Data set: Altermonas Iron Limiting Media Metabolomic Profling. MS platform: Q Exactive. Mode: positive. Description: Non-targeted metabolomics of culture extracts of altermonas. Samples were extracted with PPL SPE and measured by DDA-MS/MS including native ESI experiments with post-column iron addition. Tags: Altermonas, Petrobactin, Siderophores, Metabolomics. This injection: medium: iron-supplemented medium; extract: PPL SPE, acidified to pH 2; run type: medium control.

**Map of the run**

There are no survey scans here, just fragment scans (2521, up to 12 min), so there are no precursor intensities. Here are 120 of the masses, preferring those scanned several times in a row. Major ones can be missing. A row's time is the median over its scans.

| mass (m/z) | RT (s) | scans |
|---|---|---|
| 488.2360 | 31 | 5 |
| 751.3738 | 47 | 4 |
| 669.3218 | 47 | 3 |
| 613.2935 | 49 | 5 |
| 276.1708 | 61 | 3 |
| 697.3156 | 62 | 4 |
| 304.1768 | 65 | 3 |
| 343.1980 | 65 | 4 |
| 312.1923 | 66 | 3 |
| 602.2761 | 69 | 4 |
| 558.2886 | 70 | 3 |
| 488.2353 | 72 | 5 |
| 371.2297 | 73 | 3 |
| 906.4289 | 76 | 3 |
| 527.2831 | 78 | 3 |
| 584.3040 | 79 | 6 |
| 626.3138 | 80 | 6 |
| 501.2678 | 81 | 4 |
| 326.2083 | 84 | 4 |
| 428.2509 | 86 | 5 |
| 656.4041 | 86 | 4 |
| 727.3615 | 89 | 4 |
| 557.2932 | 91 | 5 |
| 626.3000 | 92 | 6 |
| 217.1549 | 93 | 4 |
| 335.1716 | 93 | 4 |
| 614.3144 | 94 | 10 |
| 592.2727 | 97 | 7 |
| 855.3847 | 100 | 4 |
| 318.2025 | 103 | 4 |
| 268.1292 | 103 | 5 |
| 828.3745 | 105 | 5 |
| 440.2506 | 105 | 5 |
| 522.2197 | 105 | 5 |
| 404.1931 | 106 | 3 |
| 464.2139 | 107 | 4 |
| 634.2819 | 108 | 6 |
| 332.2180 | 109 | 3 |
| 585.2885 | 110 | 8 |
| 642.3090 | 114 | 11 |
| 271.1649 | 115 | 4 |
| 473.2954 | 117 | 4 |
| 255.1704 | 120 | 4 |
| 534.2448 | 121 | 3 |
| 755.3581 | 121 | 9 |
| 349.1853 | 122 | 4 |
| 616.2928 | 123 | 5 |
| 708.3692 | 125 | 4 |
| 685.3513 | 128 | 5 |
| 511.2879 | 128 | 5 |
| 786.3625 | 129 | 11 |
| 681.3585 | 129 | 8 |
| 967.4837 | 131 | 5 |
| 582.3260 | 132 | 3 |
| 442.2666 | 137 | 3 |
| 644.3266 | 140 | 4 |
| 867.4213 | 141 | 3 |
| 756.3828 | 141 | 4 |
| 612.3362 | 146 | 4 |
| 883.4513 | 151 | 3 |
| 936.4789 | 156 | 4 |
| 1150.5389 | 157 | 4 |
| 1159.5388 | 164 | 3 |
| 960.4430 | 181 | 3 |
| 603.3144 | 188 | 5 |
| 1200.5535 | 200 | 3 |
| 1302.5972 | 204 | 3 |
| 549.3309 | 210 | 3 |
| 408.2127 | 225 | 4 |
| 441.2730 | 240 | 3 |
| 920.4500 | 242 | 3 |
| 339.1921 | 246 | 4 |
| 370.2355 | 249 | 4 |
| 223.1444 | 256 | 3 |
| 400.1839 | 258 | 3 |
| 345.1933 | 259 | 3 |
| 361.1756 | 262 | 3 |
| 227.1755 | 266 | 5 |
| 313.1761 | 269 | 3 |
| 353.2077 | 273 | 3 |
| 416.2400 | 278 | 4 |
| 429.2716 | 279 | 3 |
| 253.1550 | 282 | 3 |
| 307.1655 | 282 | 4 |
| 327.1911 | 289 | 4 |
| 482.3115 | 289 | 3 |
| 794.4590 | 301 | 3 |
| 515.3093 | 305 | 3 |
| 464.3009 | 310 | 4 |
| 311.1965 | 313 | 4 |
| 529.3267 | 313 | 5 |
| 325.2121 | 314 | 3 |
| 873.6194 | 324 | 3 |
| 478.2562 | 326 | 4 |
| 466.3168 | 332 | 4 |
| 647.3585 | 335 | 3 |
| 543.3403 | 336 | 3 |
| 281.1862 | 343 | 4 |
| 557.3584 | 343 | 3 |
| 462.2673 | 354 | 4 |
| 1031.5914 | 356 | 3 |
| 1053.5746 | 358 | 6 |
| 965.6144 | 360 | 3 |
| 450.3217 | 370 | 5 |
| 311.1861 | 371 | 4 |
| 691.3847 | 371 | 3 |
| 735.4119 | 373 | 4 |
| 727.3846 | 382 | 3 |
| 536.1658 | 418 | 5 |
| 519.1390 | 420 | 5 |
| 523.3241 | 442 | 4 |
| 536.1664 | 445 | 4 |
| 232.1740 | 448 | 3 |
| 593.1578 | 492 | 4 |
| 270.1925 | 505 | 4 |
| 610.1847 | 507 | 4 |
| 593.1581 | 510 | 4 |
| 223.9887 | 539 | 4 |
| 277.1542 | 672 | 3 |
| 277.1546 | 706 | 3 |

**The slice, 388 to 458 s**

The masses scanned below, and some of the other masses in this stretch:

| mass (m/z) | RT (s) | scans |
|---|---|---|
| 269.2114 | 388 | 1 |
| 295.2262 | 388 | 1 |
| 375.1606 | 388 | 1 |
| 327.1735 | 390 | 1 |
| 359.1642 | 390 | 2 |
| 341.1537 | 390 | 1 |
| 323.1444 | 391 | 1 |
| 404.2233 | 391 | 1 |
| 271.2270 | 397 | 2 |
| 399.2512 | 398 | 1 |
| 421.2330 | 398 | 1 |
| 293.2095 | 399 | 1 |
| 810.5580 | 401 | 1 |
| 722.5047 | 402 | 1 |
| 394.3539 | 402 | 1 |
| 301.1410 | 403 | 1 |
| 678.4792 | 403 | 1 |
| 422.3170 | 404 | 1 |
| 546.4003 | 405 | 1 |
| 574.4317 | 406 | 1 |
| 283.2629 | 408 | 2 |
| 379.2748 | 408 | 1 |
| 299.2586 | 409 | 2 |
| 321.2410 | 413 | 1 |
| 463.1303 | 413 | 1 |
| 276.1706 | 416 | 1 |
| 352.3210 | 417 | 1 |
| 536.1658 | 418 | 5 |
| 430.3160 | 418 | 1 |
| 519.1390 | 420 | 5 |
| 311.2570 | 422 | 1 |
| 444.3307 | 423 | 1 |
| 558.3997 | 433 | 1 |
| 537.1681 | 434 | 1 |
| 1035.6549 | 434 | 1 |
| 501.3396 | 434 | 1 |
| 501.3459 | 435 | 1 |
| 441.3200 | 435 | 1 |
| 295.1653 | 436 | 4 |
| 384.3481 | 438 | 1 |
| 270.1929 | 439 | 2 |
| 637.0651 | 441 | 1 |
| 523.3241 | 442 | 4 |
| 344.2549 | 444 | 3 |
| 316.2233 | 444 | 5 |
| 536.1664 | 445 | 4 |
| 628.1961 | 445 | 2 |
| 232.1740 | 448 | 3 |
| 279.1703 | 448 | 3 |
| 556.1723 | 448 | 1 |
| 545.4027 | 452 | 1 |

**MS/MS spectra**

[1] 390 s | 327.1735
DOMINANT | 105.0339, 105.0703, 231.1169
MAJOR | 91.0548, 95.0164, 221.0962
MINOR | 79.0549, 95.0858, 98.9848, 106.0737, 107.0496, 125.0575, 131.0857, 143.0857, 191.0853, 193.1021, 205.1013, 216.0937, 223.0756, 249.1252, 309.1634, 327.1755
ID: Neutral losses: H2O to 309.1634. Tentative formulas, best first: C16H27N2O3S+, score 0.51; C24H23O+, score 0.47. If right, neutral C16H26N2O3S, [M+H]+. Under C16H27N2O3S+: assigned product ions: 309.1634 C16H25N2O2S+, 231.1169 C10H19N2O2S+, 221.0962 C8H17N2O3S+, 205.1013 C8H17N2O2S+, 193.1021 C15H13+, 191.0853 C7H15N2O2S+, 143.0857 C11H11+, 131.0857 C10H11+, 107.0496 C7H7O+, 105.0703 C8H9+, 105.0339 C7H5O+, 95.0858 C7H11+, 95.0164 C2H7O2S+, 91.0548 C7H7+, 79.0549 C6H7+. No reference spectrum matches.

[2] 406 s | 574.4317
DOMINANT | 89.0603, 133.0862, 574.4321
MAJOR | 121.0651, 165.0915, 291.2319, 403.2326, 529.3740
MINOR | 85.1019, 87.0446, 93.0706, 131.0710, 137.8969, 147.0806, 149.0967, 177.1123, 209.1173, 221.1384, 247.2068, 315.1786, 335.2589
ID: [M+NH4]+ of C31H56O8; a weak lead is CCCCCCCCCc1ccc(OCCOCCOCCOCCOCCOCCOCCOCC)cc1 or something close to it. Confidence 0.51.
Peak assignments:
  m/z 85.1019 C6H13+
  m/z 87.0446 C4H7O2+
  m/z 93.0706 C7H9+
  m/z 121.0651 C8H9O+
  m/z 131.0710 C6H11O3+
  m/z 147.0806 C10H11O+
  m/z 149.0967 C10H13O+
  m/z 165.0915 C10H13O2+
  m/z 209.1173 C12H17O3+
  m/z 247.2068 C17H27O+
  m/z 291.2319 C19H31O2+
  m/z 403.2326 C20H35O8+ (loss of C11H25N)
  m/z 529.3740 C29H53O8+ (loss of C2H7N)
  m/z 574.4321 C31H60NO8+ precursor

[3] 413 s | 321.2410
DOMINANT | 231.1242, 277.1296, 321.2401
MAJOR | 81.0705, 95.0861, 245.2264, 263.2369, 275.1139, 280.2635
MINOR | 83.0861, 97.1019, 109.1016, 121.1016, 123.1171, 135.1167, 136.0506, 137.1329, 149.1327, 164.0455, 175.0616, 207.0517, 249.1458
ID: Ion formula C18H34NaO3+; adduct and structure open. Another ion of the same compound would help confirm this.

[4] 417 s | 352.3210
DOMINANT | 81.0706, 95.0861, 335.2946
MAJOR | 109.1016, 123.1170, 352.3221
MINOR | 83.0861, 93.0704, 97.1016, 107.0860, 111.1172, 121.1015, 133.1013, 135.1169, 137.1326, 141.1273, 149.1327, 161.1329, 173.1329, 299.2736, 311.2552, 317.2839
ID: A weak lead: FA 22:3, C22H38O2, [M+NH4]+. Confidence 0.55.
Peak assignments:
  m/z 81.0706 C6H9+
  m/z 83.0861 C6H11+
  m/z 93.0704 C7H9+
  m/z 95.0861 C7H11+
  m/z 97.1016 C7H13+
  m/z 107.0860 C8H11+
  m/z 109.1016 C8H13+
  m/z 111.1172 C8H15+
  m/z 121.1015 C9H13+
  m/z 123.1170 C9H15+
  m/z 133.1013 C10H13+
  m/z 135.1169 C10H15+
  m/z 137.1326 C10H17+
  m/z 141.1273 C9H17O+
  m/z 149.1327 C11H17+
  m/z 161.1329 C12H17+
  m/z 173.1329 C13H17+
  m/z 299.2736 C22H35+ (loss of 2 H2O + NH3)
  m/z 317.2839 C22H37O+ (loss of H2O + NH3)
  m/z 335.2946 C22H39O2+ (loss of NH3)
  m/z 352.3221 C22H42NO2+ precursor

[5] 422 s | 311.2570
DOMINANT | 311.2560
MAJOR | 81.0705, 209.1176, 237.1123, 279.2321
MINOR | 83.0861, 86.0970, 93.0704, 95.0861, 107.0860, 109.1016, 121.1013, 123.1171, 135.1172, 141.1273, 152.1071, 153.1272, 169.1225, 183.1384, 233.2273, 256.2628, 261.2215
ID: By mass alone: 169.1225 C10H17O2+, 141.1273 C9H17O+, 135.1172 C10H15+, 123.1171 C9H15+, 121.1013 C9H13+, 109.1016 C8H13+, 107.0860 C8H11+, 95.0861 C7H11+, 93.0704 C7H9+, 86.0970 C5H12N+, 83.0861 C6H11+, 81.0705 C6H9+. Formula: undetermined. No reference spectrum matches.

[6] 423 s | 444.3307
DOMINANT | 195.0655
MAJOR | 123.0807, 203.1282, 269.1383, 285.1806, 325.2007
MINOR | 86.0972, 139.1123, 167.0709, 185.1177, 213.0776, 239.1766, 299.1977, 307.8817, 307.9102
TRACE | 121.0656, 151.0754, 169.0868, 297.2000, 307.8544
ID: Ion C24H46NO6+, likely [M+NH4]+ of C24H42O6; structure open. Confidence 0.90.
Peak assignments:
  m/z 121.0656 C8H9O+
  m/z 123.0807 C8H11O+
  m/z 139.1123 C9H15O+
  m/z 151.0754 C9H11O2+
  m/z 167.0709 C9H11O3+
  m/z 169.0868 C9H13O3+
  m/z 185.1177 C10H17O3+
  m/z 195.0655 C10H11O4+
  m/z 203.1282 C10H19O4+

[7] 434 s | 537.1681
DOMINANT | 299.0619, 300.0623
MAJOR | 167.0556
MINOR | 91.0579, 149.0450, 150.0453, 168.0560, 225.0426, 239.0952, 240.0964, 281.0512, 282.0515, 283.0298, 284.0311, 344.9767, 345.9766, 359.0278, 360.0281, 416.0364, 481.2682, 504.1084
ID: Likely siloxane background ion. Confidence 0.95.

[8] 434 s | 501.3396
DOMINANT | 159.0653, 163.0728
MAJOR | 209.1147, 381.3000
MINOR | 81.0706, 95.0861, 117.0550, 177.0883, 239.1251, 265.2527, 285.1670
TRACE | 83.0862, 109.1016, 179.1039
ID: By mass alone: 117.0550 C5H9O3+, 95.0861 C7H11+, 81.0706 C6H9+. Formula: undetermined. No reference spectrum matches.

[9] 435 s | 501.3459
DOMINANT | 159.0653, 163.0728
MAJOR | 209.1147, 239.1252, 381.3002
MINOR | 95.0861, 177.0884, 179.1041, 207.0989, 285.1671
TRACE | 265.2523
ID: By mass alone: 159.0653 C7H11O4+, 95.0861 C7H11+. Formula: undetermined. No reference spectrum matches.

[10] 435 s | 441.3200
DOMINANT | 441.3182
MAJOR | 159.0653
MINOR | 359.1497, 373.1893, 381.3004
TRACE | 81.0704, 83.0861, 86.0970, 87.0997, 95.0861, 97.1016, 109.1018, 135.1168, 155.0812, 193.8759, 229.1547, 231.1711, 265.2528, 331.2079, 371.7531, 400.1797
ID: By mass alone: 135.1168 C10H15+, 109.1018 C8H13+, 97.1016 C7H13+, 95.0861 C7H11+, 86.0970 C5H12N+, 83.0861 C6H11+, 81.0704 C6H9+. Formula: undetermined. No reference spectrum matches.

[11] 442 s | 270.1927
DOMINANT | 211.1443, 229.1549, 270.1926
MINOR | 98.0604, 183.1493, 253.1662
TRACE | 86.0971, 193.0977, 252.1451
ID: Ion formula probably C12H24N5O2+. Confidence 0.61.
Candidates for C12H23N5O2 [M+H]+, with the chance of each:
  27% cyclo(L-Leu-Arg), CC(C)CC1NC(=O)C(CCCNC(=N)N)NC1=O
  3% CCC(C)C1NC(=O)C(CCCNC(=N)N)NC1=O (in silico)
  70% none of these
Peak assignments:
  m/z 86.0971 C5H12N+ (loss of C7H12N4O2)
  m/z 98.0604 C5H8NO+ (loss of C7H16N4O)
  m/z 183.1493 C10H19N2O+ (loss of C2H5N3O)
  m/z 211.1443 C11H19N2O2+ (loss of CH5N3)
  m/z 253.1662 C12H21N4O2+ (loss of NH3)
  m/z 270.1926 C12H24N5O2+ precursor

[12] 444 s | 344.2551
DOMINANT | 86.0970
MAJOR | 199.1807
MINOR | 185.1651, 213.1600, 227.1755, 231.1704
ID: [M+H]+ of C17H33N3O4; a weak lead is Val-Leu-Ile, CCC(C)C(NC(=O)C(CC(C)C)NC(=O)C(N)C(C)C)C(=O)O or something close to it. Confidence 0.51. Likely class: Polypeptides.
Peak assignments:
  m/z 86.0970 C5H12N+
  m/z 185.1651 C10H21N2O+ (loss of C7H13NO3)
  m/z 199.1807 C11H23N2O+ (loss of C6H11NO3)
  m/z 213.1600 C11H21N2O2+ (loss of C6H13NO2)
  m/z 227.1755 C12H23N2O2+ (loss of C5H11NO2)
  m/z 231.1704 C11H23N2O3+ (loss of C6H11NO)

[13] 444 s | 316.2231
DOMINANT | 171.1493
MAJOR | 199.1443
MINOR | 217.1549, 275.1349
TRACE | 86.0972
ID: [M+H]+ of C15H29N3O4; a weak lead is CC(C)C(N)C(=O)NC(C(=O)NC(C(=O)O)C(C)C)C(C)C or something close to it. Confidence 0.51.
Candidates for C15H29N3O4 [M+H]+, with the chance of each:
  42% CC(C)C(N)C(=O)NC(C(=O)NC(C(=O)O)C(C)C)C(C)C
  58% none of these
Peak assignments:
  m/z 86.0972 C5H12N+
  m/z 171.1493 C9H19N2O+ (loss of C6H11NO3)
  m/z 199.1443 C10H19N2O2+ (loss of C5H11NO2)
  m/z 217.1549 C10H21N2O3+ (loss of C5H9NO)

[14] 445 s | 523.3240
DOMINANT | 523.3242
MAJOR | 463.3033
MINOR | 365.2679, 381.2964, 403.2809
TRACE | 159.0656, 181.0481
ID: Ion C27H48NaO8+, likely [M+Na]+ of C27H48O8; structure open. Confidence 1.00.
Peak assignments:
  m/z 159.0656 C7H11O4+
  m/z 181.0481 C7H10NaO4+
  m/z 381.2964 C21H42NaO4+ (loss of C6H6O4)
  m/z 403.2809 C23H40NaO4+ (loss of C4H8O4)
  m/z 463.3033 C25H44NaO6+ (loss of C2H4O2)
  m/z 523.3242 C27H48NaO8+ precursor

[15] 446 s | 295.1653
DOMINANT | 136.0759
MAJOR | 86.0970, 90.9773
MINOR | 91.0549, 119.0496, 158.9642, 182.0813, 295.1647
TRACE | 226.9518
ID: [M+H]+ of C15H22N2O4; probably Ile-Tyr, CCC(C)C(N)C(=O)NC(Cc1ccc(O)cc1)C(=O)O or a near isomer. Confidence 0.73. Likely class: Carboxylic acids and derivatives.
Peak assignments:
  m/z 86.0970 C5H12N+
  m/z 91.0549 C7H7+
  m/z 119.0496 C8H7O+ (loss of C7H16N2O3)
  m/z 136.0759 C8H10NO+ (loss of C7H13NO3)
  m/z 182.0813 C9H12NO3+ (loss of C6H11NO)
  m/z 295.1647 C15H23N2O4+ precursor

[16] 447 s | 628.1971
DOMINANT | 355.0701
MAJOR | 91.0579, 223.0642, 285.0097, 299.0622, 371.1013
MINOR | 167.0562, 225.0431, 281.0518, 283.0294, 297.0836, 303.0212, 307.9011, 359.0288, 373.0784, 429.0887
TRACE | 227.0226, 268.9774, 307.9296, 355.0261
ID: Likely siloxane background ion. Confidence 0.95.

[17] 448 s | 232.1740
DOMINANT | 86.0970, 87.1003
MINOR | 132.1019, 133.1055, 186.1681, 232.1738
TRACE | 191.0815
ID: By mass alone: 86.0970 C5H12N+. Formula: undetermined. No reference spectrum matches.

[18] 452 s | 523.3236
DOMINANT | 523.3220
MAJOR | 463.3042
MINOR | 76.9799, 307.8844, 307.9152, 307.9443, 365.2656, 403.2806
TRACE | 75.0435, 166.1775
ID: Ion formula probably C27H48NaO8+. Confidence 0.59.
Candidates for C27H48O8 [M+Na]+, with the chance of each:
  39% 2,3-diacetyloxypropyl 12-acetyloxyoctadecanoate, CCCCCCC(CCCCCCCCCCC(=O)OCC(COC(C)=O)OC(C)=O)OC(C)=O
  61% none of these
Peak assignments:
  m/z 75.0435 C3H7O2+
  m/z 365.2656 C20H38NaO4+ (loss of C7H10O4)
  m/z 403.2806 C23H40NaO4+ (loss of C4H8O4)
  m/z 463.3042 C25H44NaO6+ (loss of C2H4O2)
  m/z 523.3220 C27H48NaO8+ precursor

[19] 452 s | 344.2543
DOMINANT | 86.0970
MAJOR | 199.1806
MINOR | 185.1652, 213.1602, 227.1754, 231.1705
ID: [M+H]+ of C17H33N3O4; a weak lead is Val-Leu-Ile, CCC(C)C(NC(=O)C(CC(C)C)NC(=O)C(N)C(C)C)C(=O)O or something close to it. Confidence 0.51. Likely class: Polypeptides.
Peak assignments:
  m/z 86.0970 C5H12N+
  m/z 185.1652 C10H21N2O+ (loss of C7H13NO3)
  m/z 199.1806 C11H23N2O+ (loss of C6H11NO3)
  m/z 213.1602 C11H21N2O2+ (loss of C6H13NO2)
  m/z 227.1754 C12H23N2O2+ (loss of C5H11NO2)
  m/z 231.1705 C11H23N2O3+ (loss of C6H11NO)

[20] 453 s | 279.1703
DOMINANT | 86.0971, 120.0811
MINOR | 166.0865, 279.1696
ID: [M+H]+ of C15H22N2O3; probably H-Leu-Phe-OH, CC(C)CC(N)C(=O)NC(Cc1ccccc1)C(=O)O or a near isomer. Confidence 0.75. Likely class: Carboxylic acids and derivatives.
Candidates for C15H22N2O3 [M+H]+, with the chance of each:
  31% H-Leu-Phe-OH, CC(C)CC(N)C(=O)NC(Cc1ccccc1)C(=O)O
  6% H-Ile-Phe, CCC(C)C(N)C(=O)NC(Cc1ccccc1)C(=O)O
  63% none of these
Peak assignments:
  m/z 86.0971 C5H12N+ (loss of C10H11NO3)
  m/z 120.0811 C8H10N+ (loss of C7H13NO3)
  m/z 166.0865 C9H12NO2+ (loss of C6H11NO)
  m/z 279.1696 C15H23N2O3+ precursor

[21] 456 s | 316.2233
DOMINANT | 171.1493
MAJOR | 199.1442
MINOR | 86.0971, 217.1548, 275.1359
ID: [M+H]+ of C15H29N3O4; a weak lead is CC(C)C(N)C(=O)NC(C(=O)NC(C(=O)O)C(C)C)C(C)C or something close to it. Confidence 0.51.
Candidates for C15H29N3O4 [M+H]+, with the chance of each:
  42% CC(C)C(N)C(=O)NC(C(=O)NC(C(=O)O)C(C)C)C(C)C
  58% none of these
Peak assignments:
  m/z 86.0971 C5H12N+
  m/z 171.1493 C9H19N2O+ (loss of C6H11NO3)
  m/z 199.1442 C10H19N2O2+ (loss of C5H11NO2)
  m/z 217.1548 C10H21N2O3+ (loss of C5H9NO)

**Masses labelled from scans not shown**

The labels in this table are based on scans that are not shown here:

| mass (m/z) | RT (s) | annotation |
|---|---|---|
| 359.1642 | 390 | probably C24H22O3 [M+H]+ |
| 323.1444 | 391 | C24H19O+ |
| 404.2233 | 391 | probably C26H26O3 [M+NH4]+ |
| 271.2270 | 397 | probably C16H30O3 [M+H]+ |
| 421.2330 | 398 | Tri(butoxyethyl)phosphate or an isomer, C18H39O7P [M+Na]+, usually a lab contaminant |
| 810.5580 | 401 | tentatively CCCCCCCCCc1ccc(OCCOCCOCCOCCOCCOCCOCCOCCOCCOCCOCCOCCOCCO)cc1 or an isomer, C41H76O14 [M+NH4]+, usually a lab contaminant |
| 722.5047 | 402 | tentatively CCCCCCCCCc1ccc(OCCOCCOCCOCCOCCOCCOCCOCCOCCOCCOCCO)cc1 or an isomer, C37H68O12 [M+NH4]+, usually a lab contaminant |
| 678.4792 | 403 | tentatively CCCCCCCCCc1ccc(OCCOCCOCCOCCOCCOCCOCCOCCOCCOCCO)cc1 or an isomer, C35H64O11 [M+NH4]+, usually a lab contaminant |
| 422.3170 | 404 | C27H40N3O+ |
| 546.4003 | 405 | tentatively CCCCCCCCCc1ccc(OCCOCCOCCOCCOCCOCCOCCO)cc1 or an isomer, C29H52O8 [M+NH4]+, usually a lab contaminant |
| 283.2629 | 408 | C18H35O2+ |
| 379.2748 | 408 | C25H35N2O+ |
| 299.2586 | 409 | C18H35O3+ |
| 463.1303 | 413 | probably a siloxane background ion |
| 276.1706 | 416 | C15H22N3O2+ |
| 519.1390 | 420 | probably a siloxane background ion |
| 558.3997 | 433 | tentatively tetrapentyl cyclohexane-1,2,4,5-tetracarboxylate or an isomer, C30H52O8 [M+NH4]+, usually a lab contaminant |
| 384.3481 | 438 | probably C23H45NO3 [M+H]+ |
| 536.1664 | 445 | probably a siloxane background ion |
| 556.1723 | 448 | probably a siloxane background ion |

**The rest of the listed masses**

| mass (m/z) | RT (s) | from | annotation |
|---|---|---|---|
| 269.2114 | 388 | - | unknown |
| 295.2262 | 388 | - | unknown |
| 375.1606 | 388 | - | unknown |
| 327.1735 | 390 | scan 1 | unknown |
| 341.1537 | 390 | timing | probably [M+H-H2O]+ of the molecule that gives 359.1642 (C24H22O3) |
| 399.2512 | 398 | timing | probably [M+H]+ of the molecule that gives 421.2330 (Tri(butoxyethyl)phosphate or an isomer), usually a lab contaminant |
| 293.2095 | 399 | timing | probably [M+Na]+ of the molecule that gives 271.2270 (C16H30O3) |
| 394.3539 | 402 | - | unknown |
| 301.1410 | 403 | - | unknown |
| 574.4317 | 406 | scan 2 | tentatively CCCCCCCCCc1ccc(OCCOCCOCCOCCOCCOCCOCCOCC)cc1 or an isomer, C31H56O8 [M+NH4]+, usually a lab contaminant |
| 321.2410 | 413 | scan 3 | probably C18H34NaO3+ |
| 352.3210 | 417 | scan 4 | tentatively FA 22:3, C22H38O2 [M+NH4]+ |
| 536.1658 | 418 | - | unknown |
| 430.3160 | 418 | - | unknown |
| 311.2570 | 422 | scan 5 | unknown |
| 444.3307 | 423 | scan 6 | probably C24H42O6 [M+NH4]+ |
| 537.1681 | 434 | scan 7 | probably a siloxane background ion |
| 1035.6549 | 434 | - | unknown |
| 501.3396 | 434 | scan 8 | unknown |
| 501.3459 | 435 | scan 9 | unknown |
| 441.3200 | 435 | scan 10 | unknown |
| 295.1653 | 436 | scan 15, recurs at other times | likely Ile-Tyr or an isomer, C15H22N2O4 [M+H]+ (perhaps background, or a peak's tail) |
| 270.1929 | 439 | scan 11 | tentatively C12H24N5O2+ |
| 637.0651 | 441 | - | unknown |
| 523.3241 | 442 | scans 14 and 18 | probably C27H48O8 [M+Na]+ |
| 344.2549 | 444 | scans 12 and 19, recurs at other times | tentatively Val-Leu-Ile or an isomer, C17H33N3O4 [M+H]+ (perhaps background, or a peak's tail) |
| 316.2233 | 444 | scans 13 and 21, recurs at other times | tentatively CC(C)C(N)C(=O)NC(C(=O)NC(C(=O)O)C(C)C)C(C)C or an isomer, C15H29N3O4 [M+H]+ (perhaps background, or a peak's tail) |
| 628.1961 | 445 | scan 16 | probably a siloxane background ion |
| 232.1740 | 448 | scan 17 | unknown |
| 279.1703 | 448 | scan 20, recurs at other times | likely H-Leu-Phe-OH or an isomer, C15H22N2O3 [M+H]+ (perhaps background, or a peak's tail) |
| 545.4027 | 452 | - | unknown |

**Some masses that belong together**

- At 390 s, 2 masses probably come from one molecule, C24H22O3: 359.1642 [M+H]+ and 341.1537 [M+H-H2O]+.
- At 397 s, 2 masses probably come from one molecule, C16H30O3: 271.2270 [M+H]+ and 293.2095 [M+Na]+.
- At 398 s, 2 masses probably come from one molecule, Tri(butoxyethyl)phosphate or an isomer (C18H39O7P), usually a lab contaminant: 421.2330 [M+Na]+ and 399.2512 [M+H]+.